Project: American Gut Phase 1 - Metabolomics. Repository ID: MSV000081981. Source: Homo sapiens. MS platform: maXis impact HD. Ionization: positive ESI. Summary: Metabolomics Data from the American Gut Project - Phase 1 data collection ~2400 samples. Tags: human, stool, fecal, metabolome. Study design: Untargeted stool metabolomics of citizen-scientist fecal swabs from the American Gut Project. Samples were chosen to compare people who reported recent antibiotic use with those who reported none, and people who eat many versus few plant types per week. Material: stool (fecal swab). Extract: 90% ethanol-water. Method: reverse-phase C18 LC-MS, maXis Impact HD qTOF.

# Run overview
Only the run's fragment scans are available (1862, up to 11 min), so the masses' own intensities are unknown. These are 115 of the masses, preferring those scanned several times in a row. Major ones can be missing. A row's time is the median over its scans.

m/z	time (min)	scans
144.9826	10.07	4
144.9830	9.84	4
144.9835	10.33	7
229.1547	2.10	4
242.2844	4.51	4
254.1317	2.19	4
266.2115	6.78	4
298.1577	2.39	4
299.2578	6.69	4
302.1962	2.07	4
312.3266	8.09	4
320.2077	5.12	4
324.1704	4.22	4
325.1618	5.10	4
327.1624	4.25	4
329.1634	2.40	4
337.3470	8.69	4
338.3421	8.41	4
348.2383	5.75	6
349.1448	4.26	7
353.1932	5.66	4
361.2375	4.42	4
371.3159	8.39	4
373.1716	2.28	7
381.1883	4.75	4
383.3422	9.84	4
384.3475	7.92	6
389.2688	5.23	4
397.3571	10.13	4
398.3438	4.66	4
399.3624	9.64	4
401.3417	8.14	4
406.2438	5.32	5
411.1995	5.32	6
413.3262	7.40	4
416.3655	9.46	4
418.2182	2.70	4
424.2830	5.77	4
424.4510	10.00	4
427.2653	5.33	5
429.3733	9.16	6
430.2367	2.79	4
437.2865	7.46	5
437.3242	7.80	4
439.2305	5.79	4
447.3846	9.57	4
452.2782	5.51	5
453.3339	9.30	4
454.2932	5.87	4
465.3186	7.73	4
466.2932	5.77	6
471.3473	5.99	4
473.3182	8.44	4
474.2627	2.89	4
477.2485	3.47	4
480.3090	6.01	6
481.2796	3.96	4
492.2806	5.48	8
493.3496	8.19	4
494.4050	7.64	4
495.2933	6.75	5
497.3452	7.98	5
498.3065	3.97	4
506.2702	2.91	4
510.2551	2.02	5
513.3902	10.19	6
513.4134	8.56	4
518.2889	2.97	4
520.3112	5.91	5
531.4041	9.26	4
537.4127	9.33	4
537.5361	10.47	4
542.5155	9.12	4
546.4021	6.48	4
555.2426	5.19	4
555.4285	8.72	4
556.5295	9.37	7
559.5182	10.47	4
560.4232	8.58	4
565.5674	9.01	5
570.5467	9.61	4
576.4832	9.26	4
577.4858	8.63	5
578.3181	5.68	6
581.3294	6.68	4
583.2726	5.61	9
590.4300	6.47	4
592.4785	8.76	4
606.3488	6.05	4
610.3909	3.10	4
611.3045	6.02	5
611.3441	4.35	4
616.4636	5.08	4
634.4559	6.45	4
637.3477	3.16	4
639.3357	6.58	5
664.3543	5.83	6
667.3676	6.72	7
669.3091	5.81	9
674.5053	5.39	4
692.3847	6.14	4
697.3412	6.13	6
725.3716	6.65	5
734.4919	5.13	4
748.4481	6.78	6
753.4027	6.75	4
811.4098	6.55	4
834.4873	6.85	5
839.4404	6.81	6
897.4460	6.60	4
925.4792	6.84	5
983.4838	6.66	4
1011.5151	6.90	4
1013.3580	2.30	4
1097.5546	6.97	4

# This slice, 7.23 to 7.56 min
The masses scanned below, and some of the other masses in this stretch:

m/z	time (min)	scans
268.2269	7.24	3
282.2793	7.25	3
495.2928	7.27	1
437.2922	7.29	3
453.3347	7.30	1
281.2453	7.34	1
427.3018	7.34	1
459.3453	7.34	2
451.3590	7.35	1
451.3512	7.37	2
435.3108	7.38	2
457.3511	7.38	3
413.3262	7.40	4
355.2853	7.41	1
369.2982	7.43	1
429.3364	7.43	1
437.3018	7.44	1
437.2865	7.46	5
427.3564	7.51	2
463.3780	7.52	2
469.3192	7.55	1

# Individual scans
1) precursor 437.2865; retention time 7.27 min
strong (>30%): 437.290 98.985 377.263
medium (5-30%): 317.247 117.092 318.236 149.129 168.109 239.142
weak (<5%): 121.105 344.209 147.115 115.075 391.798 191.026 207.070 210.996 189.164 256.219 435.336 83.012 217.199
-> Neutral losses: C2H4O2 to 377.263. Best ion formula, uncertain: C25H41O6+. This scan alone may not settle the call.

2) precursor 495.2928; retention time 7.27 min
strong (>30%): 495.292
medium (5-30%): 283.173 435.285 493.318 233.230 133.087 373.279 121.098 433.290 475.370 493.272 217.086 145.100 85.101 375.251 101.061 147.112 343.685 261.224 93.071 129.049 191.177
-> Small ions: 147.112 C6H15N2O2+, 145.100 C11H13+, 101.061 C5H9O2+, 85.101 C6H13+.

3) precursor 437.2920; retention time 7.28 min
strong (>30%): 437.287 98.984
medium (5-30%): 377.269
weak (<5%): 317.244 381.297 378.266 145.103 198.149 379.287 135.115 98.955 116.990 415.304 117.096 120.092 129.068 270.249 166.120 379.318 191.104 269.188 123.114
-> Neutral losses: C2H4O2 to 377.269. Best ion formula, uncertain: C25H41O6+. This scan alone may not settle the call.

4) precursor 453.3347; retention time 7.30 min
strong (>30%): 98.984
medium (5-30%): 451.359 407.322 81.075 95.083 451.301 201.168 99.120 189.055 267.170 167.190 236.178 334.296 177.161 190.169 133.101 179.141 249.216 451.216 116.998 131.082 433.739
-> Assigned ions: 267.170 C12H28O4P+, 98.984 H4O4P+. Best ion formula, uncertain: C23H50O6P+.

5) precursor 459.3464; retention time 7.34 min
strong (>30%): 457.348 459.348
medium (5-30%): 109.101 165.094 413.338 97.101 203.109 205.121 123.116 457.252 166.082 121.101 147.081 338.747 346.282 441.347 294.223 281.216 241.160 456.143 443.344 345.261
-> Best ion formula, uncertain: C29H47O4+. Much of the strong signal is not assigned to this ion.

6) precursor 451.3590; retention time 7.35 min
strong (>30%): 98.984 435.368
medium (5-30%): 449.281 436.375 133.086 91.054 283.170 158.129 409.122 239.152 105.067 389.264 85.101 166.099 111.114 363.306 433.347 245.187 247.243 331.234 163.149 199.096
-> Best ion formula, uncertain: C31H47O2+. The call may need more than this one scan. Much of the strong signal is not assigned to this ion.

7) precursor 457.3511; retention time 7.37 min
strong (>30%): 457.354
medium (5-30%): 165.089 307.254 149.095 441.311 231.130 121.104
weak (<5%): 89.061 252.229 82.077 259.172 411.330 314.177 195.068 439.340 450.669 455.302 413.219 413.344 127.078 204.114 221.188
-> Neutral losses: H2O to 439.340. Best ion formula, uncertain: C26H49O6+. This scan alone may not settle the call.

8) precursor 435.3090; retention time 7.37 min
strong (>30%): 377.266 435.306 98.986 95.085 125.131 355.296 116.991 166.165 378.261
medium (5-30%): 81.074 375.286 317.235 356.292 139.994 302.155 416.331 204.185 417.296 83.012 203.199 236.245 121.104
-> Neutral losses: C2H4O2 to 375.286. Best ion formula, uncertain: C24H44NaO5+. Another ion of the same compound would help confirm this.

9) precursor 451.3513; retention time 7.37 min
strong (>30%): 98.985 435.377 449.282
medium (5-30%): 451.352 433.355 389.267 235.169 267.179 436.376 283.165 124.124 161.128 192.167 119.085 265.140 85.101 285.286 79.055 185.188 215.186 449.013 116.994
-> Small ions: 119.085 C9H11+, 85.101 C6H13+.

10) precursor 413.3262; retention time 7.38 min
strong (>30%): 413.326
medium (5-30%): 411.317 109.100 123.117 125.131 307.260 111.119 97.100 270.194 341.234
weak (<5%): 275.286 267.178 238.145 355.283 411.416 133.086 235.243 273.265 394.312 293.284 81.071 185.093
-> Best ion formula, uncertain: C24H45O5+. This scan alone may not settle the call.

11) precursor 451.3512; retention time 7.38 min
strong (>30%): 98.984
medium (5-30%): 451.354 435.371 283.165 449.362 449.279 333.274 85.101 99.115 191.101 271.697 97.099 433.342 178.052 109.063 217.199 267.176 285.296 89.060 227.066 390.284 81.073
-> Small ions: 89.060 C4H9O2+, 85.101 C6H13+.

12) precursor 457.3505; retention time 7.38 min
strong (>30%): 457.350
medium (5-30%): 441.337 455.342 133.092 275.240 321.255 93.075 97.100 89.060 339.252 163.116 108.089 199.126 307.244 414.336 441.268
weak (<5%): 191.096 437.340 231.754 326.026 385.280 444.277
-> Best ion formula, uncertain: C26H49O6+. This scan alone may not settle the call.

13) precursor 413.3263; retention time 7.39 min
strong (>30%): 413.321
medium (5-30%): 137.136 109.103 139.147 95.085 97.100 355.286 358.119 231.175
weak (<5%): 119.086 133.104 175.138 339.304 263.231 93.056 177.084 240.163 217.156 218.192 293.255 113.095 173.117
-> Small ions: 139.147 C10H19+, 119.086 C9H11+, 95.085 C7H11+.

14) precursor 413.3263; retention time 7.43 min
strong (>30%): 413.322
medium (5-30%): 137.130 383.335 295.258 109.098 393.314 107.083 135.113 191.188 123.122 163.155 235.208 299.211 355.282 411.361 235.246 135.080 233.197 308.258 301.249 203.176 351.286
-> Small ions: 163.155 C6H19N4O+.

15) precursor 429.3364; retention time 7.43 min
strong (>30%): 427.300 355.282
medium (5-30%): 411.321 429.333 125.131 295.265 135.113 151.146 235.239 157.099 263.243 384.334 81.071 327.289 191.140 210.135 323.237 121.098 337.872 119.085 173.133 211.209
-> Fragment formulas: 327.289 C20H39O3+, 173.133 C13H17+, 119.085 C9H11+. Best ion formula, uncertain: C28H45O3+. Much of the strong signal is not assigned to this ion.

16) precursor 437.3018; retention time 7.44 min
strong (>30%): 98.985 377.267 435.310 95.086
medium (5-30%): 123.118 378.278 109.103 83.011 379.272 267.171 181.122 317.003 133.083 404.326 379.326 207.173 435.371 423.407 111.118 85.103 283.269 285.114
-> Small ions: 95.086 C7H11+.

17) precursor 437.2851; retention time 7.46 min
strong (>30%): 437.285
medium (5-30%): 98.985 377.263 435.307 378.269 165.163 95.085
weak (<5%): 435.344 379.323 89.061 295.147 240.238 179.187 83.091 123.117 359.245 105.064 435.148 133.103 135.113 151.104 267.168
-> Neutral losses: C2H4O2 to 377.263. Small ions: 165.163 C12H21+, 123.117 C9H15+, 95.085 C7H11+.

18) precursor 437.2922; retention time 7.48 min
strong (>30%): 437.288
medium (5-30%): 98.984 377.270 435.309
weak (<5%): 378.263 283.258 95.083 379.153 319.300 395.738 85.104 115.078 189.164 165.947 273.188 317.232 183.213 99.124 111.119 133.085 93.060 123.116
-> Neutral losses: C2H4O2 to 377.270. Best ion formula, uncertain: C25H41O6+. This scan alone may not settle the call.

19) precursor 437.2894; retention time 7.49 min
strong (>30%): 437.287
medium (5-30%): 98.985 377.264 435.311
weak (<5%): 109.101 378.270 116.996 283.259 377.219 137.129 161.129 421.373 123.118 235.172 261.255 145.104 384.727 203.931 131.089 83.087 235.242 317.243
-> Best ion formula, uncertain: C25H41O6+. This scan alone may not settle the call.

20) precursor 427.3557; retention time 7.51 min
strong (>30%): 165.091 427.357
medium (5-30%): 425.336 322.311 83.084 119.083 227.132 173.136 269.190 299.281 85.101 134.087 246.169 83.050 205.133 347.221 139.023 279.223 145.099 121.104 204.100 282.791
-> Fragment formulas: 269.190 C19H25O+, 165.091 C10H13O2+, 85.101 C6H13+. Best ion formula, uncertain: C29H47O2+.

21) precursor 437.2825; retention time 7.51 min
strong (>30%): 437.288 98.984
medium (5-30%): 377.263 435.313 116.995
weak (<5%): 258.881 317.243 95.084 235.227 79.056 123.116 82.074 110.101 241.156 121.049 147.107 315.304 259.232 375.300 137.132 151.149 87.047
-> Neutral losses: C2H4O2 to 377.263. Small ions: 137.132 C10H17+, 123.116 C9H15+.

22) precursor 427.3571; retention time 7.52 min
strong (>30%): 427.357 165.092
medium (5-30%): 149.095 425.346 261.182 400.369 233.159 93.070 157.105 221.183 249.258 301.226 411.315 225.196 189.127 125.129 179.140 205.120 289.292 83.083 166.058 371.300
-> Fragments: 249.258 C18H33+, 189.127 C13H17O+, 165.092 C10H13O2+, 93.070 C7H9+. Best ion formula, uncertain: C29H47O2+.

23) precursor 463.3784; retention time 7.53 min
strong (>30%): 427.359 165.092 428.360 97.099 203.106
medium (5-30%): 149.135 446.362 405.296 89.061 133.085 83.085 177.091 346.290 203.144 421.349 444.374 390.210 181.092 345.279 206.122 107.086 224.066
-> Fragment formulas: 345.279 C23H37O2+, 203.106 C13H15O2+, 177.091 C11H13O2+, 107.086 C8H11+, 83.085 C6H11+. Best ion formula, uncertain: C29H51O4+.

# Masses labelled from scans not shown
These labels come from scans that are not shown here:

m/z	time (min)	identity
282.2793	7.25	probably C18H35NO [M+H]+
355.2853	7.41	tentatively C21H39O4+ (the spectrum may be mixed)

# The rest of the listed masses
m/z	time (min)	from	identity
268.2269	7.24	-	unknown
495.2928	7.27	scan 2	unknown
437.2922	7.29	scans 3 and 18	tentatively C25H41O6+
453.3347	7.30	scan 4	tentatively C23H50O6P+
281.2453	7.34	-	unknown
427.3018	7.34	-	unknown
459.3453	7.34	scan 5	tentatively C29H47O4+ (the spectrum may be mixed)
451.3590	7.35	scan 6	tentatively C31H47O2+ (the spectrum may be mixed)
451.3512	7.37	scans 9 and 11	unknown
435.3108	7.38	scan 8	tentatively C24H44NaO5+
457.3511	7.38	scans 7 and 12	tentatively C26H49O6+
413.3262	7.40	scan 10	tentatively C24H45O5+
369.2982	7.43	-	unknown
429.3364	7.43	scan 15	tentatively C28H45O3+ (the spectrum may be mixed)
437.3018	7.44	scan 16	unknown
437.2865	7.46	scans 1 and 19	tentatively C25H41O6+
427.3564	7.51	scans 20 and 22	tentatively C29H47O2+
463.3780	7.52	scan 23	tentatively C29H51O4+
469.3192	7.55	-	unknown